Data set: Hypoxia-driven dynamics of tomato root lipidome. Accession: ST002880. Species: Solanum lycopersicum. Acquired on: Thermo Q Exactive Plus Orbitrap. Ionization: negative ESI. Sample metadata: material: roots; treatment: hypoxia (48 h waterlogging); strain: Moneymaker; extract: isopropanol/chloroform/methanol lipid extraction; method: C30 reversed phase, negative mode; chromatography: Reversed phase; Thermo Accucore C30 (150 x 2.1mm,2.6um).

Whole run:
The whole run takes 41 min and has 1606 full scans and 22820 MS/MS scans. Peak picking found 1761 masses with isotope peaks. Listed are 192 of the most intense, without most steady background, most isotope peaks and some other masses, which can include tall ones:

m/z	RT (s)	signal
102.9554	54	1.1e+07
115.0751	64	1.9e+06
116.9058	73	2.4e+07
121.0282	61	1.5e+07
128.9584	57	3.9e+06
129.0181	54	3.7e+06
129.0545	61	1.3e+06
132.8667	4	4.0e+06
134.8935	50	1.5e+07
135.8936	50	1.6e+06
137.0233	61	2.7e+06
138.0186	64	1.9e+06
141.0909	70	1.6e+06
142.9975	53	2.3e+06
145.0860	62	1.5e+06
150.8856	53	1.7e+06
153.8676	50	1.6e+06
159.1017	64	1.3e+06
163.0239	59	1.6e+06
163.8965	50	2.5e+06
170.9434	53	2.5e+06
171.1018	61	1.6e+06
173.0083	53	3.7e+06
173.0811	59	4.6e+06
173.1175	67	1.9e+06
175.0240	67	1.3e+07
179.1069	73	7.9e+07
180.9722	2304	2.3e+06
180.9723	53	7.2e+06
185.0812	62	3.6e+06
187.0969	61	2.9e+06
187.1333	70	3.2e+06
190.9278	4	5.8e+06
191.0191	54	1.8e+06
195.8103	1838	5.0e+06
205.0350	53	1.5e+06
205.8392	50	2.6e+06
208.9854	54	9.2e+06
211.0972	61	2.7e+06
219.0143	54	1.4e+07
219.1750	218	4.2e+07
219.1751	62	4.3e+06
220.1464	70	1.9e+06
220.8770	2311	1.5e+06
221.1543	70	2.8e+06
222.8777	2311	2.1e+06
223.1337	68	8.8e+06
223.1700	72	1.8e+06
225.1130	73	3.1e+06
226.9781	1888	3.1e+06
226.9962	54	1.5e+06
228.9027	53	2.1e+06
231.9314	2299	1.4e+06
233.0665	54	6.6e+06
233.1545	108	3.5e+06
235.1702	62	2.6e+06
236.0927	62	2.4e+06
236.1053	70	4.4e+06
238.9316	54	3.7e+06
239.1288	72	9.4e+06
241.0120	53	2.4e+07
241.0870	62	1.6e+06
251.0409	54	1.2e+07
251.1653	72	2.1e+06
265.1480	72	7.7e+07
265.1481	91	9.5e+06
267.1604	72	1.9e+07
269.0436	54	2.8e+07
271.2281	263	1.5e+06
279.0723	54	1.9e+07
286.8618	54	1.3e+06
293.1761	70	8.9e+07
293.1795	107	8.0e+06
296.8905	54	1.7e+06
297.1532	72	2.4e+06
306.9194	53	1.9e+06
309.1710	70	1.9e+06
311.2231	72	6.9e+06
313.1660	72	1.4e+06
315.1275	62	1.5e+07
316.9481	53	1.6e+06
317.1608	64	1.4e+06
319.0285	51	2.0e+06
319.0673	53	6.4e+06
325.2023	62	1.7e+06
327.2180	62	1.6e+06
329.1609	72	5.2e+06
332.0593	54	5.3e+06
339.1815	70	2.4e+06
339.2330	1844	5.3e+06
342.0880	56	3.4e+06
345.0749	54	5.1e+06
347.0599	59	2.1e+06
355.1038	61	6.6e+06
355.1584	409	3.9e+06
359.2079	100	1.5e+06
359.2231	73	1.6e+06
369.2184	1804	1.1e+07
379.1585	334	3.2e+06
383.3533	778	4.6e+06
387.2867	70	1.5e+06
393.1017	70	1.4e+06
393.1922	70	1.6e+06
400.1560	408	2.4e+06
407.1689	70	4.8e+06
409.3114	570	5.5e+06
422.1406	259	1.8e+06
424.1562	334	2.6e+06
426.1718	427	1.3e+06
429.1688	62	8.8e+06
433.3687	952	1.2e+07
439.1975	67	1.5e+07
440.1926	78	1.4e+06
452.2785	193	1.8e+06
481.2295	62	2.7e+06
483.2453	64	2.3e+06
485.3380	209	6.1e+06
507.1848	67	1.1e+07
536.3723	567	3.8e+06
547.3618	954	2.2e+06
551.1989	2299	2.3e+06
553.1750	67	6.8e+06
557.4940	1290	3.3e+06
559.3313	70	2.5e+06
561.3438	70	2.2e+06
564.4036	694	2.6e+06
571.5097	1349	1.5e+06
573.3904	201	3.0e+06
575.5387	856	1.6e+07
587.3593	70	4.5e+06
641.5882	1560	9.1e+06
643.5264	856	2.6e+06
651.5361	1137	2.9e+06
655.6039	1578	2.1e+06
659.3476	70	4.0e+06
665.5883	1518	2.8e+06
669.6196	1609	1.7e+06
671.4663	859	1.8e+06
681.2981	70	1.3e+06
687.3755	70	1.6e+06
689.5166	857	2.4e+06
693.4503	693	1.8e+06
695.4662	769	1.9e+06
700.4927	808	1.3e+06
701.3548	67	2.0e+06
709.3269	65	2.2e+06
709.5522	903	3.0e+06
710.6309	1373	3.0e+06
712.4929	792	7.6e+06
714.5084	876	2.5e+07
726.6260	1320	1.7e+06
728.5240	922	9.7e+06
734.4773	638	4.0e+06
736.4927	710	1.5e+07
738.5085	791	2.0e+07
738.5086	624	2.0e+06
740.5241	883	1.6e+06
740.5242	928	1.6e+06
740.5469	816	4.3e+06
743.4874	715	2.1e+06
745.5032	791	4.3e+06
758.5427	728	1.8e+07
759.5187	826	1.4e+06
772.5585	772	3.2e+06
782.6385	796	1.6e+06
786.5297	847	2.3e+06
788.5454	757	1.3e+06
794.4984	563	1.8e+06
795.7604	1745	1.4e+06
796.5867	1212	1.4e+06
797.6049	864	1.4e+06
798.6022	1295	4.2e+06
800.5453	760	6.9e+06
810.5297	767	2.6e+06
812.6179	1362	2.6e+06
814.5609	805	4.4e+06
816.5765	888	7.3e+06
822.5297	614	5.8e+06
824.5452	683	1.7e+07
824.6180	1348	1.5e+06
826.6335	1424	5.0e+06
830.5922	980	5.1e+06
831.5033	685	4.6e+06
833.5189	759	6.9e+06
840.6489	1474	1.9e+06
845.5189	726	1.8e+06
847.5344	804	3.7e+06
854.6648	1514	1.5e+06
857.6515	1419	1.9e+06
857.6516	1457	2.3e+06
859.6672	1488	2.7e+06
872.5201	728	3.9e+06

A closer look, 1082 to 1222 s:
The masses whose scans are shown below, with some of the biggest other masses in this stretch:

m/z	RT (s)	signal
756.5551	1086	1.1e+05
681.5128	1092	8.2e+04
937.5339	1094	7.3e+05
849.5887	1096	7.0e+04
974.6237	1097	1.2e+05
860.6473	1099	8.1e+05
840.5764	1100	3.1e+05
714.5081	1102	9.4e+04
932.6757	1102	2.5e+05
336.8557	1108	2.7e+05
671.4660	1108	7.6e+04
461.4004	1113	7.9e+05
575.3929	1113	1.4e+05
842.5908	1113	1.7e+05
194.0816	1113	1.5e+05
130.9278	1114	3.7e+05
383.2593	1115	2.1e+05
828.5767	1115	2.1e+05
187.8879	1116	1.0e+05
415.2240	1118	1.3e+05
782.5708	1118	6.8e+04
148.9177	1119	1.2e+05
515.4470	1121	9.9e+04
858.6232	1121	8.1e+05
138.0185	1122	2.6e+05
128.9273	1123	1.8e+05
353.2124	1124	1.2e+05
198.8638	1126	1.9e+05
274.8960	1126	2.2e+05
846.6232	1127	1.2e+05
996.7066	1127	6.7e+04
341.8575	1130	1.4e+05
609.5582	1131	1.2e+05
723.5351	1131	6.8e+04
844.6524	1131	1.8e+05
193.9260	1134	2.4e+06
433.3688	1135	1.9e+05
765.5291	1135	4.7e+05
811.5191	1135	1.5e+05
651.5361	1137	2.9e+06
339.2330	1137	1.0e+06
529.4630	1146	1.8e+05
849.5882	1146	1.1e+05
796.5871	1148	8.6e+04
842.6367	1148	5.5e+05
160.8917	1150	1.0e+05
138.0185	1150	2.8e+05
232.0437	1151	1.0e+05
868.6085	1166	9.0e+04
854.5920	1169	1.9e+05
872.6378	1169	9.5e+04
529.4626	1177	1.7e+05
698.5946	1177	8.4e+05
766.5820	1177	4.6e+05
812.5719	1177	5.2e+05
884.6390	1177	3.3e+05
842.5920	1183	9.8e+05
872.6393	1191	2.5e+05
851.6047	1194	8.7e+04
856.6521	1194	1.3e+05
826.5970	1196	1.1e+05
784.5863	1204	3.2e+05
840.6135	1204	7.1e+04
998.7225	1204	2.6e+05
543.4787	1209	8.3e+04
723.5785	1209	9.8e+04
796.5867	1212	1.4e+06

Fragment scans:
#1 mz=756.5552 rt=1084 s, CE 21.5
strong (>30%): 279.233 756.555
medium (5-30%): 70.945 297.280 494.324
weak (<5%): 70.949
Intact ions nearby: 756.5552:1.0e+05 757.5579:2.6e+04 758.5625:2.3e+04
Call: Ion formula C42H79NO8P-; adduct and structure open.
Fragment ions:
756.555 precursor
494.324 C24H49NO7P-
297.280 C19H37O2-
279.233 C18H31O2-

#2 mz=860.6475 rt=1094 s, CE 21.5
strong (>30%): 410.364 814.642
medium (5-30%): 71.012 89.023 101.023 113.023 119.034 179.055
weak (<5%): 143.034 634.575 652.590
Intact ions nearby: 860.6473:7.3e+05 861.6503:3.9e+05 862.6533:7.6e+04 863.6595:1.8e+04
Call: Ion formula C47H90NO12-; adduct and structure open. Class: Sphingolipids.
Fragment ions:
814.642 C46H88NO10- (CH2O2 lost)
652.590 C40H78NO5-
410.364 C25H48NO3-
179.055 C6H11O6-

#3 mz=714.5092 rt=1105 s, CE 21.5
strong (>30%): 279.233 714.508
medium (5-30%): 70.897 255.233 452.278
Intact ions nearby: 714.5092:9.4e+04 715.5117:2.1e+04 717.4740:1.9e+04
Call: C39H73NO8P-; most likely C39H74NO8P as [M-H]-. No structure assigned.
Fragment ions:
714.508 precursor
452.278 C21H43NO7P-
279.233 C18H31O2-
255.233 C16H31O2-

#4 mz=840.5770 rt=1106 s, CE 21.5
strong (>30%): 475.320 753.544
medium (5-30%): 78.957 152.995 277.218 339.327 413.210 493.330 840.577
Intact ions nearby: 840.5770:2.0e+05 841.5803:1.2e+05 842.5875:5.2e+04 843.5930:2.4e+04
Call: C46H83NO10P-; most likely C46H84NO10P as [M-H]-. No structure assigned. Class: Glycerophospholipids.
Fragment ions:
840.577 precursor
753.544 C43H78O8P- (C3H5NO2 lost)
493.330 C25H50O7P-
475.320 C25H48O6P-
413.210 C21H34O6P-
339.327 C22H43O2-
277.218 C18H29O2-

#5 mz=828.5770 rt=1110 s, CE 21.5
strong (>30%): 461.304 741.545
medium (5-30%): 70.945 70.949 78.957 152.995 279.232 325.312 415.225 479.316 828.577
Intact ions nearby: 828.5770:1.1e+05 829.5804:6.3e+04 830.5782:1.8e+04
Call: C45H83NO10P-; most likely C45H84NO10P as [M-H]-. No structure assigned. Class: Glycerophospholipids.
Fragment ions:
828.577 precursor
741.545 C42H78O8P- (C3H5NO2 lost)
479.316 C27H46NO4P-•
461.304 C24H46O6P-
415.225 C21H36O6P-
325.312 C21H41O2-
279.232 C18H31O2-

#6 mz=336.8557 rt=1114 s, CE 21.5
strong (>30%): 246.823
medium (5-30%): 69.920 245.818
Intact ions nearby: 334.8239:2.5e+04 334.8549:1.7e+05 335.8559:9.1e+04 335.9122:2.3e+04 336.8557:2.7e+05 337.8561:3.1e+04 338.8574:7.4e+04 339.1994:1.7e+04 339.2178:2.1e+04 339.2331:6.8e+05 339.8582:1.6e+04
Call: Reads as inorganic or metal-containing ion.

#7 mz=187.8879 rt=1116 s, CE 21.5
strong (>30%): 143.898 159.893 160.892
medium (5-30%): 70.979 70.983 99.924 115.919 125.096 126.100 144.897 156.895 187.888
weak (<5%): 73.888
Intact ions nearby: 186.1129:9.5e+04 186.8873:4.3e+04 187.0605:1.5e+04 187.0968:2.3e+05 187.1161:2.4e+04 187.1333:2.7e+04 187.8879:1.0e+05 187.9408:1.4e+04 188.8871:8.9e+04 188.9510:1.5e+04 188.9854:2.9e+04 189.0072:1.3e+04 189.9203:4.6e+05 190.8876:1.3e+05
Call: Reads as inorganic or metal-containing ion.

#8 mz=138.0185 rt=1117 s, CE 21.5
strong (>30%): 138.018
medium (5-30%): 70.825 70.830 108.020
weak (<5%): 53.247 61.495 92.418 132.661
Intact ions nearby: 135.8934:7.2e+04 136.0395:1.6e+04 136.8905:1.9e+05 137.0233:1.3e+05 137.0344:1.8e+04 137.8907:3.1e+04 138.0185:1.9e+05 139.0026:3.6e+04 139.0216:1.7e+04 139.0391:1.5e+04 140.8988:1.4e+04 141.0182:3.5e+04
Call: Reads as inorganic or metal-containing ion. This scan alone may not settle the call.

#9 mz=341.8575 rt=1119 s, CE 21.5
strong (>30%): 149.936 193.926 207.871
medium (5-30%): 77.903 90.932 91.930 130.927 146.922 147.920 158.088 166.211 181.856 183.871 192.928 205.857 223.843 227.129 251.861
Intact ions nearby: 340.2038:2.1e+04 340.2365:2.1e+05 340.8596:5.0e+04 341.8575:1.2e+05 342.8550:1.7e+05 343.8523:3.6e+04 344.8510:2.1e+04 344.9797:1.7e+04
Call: Reads as inorganic or metal-containing ion.

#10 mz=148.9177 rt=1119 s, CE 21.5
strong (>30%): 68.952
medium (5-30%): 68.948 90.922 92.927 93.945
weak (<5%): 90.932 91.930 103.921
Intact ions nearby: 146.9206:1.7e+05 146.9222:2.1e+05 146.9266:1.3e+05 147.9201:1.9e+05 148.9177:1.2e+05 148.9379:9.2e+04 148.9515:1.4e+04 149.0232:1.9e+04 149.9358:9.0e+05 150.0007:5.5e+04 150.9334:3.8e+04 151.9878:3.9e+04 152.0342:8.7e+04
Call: Reads as inorganic or metal-containing ion. The spectrum may be mixed.

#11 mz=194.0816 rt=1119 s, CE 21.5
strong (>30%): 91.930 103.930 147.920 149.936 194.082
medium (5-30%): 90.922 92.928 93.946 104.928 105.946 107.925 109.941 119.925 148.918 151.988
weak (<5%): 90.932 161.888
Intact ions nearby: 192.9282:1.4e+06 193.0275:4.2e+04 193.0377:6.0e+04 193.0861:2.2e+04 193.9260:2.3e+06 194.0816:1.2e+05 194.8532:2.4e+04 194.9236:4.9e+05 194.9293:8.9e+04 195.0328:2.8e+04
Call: Reads as inorganic or metal-containing ion. The spectrum may be mixed.

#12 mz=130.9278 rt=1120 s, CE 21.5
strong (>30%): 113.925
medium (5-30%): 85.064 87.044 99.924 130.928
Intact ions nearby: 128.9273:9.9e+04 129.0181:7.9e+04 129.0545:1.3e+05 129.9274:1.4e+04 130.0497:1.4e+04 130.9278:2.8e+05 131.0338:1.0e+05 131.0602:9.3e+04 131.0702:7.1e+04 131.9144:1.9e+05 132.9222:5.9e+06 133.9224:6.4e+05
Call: Reads as inorganic or metal-containing ion.

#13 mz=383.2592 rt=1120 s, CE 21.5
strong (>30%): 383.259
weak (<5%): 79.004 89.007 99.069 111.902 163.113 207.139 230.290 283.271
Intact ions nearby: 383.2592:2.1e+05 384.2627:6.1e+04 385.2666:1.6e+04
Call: Ion formula C25H35O3-; adduct and structure open. This scan alone may not settle the call.

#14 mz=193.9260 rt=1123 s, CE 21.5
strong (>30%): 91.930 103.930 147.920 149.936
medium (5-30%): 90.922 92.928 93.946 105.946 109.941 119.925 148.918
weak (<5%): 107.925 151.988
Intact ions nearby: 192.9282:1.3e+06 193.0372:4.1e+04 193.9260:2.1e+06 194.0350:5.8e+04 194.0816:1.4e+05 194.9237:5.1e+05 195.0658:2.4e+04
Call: Reads as inorganic or metal-containing ion.

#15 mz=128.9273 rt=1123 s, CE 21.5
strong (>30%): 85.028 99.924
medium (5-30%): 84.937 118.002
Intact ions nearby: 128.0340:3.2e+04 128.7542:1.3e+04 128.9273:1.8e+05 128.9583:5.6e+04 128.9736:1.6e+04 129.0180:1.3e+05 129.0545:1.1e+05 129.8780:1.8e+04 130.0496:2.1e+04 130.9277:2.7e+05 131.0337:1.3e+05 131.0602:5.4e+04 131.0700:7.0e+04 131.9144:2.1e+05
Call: Reads as inorganic or metal-containing ion. This scan alone may not settle the call. The spectrum may be mixed.

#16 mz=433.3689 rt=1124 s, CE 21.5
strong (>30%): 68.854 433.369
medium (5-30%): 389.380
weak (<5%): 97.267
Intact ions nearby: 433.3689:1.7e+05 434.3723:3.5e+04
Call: Ion formula C28H49O3-; adduct and structure open. This scan alone may not settle the call.

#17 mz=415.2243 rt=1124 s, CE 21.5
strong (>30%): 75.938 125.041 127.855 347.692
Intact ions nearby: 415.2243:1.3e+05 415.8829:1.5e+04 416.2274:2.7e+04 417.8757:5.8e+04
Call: Ion formula probably C23H31N2O5-. Some main peaks are unassigned, so the spectrum may be mixed.

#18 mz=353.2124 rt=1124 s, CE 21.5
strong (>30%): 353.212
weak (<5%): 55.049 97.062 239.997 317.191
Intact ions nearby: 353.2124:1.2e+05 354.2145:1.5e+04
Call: Ion formula probably C23H29O3-.

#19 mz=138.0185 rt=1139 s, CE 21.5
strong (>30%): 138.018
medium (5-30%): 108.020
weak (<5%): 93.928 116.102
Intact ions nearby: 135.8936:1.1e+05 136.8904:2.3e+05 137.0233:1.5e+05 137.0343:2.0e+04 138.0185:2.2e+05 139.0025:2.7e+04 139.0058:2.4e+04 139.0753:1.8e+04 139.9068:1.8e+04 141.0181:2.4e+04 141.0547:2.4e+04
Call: Reads as inorganic or metal-containing ion. This scan alone may not settle the call.

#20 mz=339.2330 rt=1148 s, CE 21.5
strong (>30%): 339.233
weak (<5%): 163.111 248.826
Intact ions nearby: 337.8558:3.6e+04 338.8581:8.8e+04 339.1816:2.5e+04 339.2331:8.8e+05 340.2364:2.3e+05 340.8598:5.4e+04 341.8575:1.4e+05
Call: Ion formula C23H31O2-; adduct and structure open.

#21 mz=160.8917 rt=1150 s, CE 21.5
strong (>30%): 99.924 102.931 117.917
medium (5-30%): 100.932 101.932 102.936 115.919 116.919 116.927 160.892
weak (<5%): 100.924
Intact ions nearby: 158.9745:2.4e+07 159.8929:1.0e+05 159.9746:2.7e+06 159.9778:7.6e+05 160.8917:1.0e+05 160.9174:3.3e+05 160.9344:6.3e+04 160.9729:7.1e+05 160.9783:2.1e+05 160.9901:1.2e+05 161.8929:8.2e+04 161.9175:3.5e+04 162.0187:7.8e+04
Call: Reads as inorganic or metal-containing ion. The spectrum may be mixed.

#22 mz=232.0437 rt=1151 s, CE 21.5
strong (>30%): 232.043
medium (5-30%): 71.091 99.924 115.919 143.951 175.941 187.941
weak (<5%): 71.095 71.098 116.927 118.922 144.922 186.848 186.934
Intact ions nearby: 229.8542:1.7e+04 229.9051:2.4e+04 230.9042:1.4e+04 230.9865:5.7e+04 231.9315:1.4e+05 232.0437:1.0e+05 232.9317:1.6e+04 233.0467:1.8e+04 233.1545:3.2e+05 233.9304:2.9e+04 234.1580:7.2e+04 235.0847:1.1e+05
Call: Reads as inorganic or metal-containing ion. The spectrum may be mixed.

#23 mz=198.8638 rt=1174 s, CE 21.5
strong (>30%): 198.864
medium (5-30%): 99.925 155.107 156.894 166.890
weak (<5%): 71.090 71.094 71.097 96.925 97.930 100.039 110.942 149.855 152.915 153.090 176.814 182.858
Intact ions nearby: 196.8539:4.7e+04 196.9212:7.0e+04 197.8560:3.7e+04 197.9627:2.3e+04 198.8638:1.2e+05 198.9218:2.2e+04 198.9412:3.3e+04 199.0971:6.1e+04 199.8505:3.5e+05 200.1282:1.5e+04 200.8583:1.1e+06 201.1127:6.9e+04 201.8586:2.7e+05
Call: Reads as inorganic or metal-containing ion.

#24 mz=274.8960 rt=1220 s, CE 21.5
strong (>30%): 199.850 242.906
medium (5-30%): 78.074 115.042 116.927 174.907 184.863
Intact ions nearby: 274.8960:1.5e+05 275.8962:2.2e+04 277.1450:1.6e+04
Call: Reads as inorganic or metal-containing ion.

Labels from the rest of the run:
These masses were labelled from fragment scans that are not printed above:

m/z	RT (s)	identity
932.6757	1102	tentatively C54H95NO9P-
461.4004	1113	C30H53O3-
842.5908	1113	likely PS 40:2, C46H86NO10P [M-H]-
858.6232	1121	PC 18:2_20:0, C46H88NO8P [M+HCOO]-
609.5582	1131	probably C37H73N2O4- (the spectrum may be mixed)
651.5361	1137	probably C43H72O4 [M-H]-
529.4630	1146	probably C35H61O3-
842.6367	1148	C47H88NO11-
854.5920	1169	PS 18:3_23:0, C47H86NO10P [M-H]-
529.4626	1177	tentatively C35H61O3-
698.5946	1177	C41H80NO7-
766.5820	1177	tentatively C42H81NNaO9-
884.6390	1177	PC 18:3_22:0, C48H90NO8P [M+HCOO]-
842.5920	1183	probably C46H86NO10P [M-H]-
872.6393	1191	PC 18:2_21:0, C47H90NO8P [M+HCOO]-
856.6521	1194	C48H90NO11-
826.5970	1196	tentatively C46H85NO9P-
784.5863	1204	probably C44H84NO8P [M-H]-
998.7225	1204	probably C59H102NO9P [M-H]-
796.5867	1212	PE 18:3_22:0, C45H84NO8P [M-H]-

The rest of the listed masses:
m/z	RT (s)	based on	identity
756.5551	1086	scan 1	C42H79NO8P-
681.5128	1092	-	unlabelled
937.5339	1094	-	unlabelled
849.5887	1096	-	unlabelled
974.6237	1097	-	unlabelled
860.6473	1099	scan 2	C47H90NO12-
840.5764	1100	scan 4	probably C46H84NO10P [M-H]-
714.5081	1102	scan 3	probably C39H74NO8P [M-H]-
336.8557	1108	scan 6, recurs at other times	probably an inorganic or metal-containing ion (perhaps background, or a peak's tail)
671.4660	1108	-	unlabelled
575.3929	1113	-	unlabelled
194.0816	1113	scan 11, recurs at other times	probably an inorganic or metal-containing ion (perhaps background, or a peak's tail)
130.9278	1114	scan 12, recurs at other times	probably an inorganic or metal-containing ion (perhaps background, or a peak's tail)
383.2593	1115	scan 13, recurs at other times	probably C25H35O3- (perhaps background, or a peak's tail)
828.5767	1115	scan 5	probably C45H84NO10P [M-H]-
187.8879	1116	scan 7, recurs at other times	probably an inorganic or metal-containing ion (perhaps background, or a peak's tail)
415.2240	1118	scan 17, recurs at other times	tentatively C23H31N2O5- (the spectrum may be mixed) (perhaps background, or a peak's tail)
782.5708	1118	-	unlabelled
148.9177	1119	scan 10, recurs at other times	probably an inorganic or metal-containing ion (perhaps background, or a peak's tail)
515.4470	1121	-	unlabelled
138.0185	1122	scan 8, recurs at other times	probably an inorganic or metal-containing ion (perhaps background, or a peak's tail)
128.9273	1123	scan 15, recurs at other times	probably an inorganic or metal-containing ion (perhaps background, or a peak's tail)
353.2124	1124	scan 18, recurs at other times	tentatively C23H29O3- (perhaps background, or a peak's tail)
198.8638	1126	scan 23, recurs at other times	probably an inorganic or metal-containing ion (perhaps background, or a peak's tail)
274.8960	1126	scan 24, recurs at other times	probably an inorganic or metal-containing ion (perhaps background, or a peak's tail)
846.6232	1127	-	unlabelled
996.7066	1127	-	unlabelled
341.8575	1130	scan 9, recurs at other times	probably an inorganic or metal-containing ion (perhaps background, or a peak's tail)
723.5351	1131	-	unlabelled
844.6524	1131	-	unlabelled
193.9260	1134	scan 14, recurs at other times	probably an inorganic or metal-containing ion (perhaps background, or a peak's tail)
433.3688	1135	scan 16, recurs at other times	probably C28H49O3- (perhaps background, or a peak's tail)
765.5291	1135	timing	probably [M+CF3COO]- of the molecule that gives 651.5361 (C43H72O4)
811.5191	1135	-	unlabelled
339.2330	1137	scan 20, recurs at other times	probably C23H31O2- (perhaps background, or a peak's tail)
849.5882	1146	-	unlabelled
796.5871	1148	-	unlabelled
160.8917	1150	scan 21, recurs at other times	probably an inorganic or metal-containing ion (perhaps background, or a peak's tail)
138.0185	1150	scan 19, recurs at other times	probably an inorganic or metal-containing ion (perhaps background, or a peak's tail)
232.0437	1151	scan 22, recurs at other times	probably an inorganic or metal-containing ion (perhaps background, or a peak's tail)
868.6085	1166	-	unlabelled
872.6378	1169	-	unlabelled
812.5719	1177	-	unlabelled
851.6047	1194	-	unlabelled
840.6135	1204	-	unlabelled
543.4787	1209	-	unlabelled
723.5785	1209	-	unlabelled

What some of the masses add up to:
- At 1137 s, 2 masses probably come from one molecule, C43H72O4: 651.5361 [M-H]- and 765.5291 [M+CF3COO]-.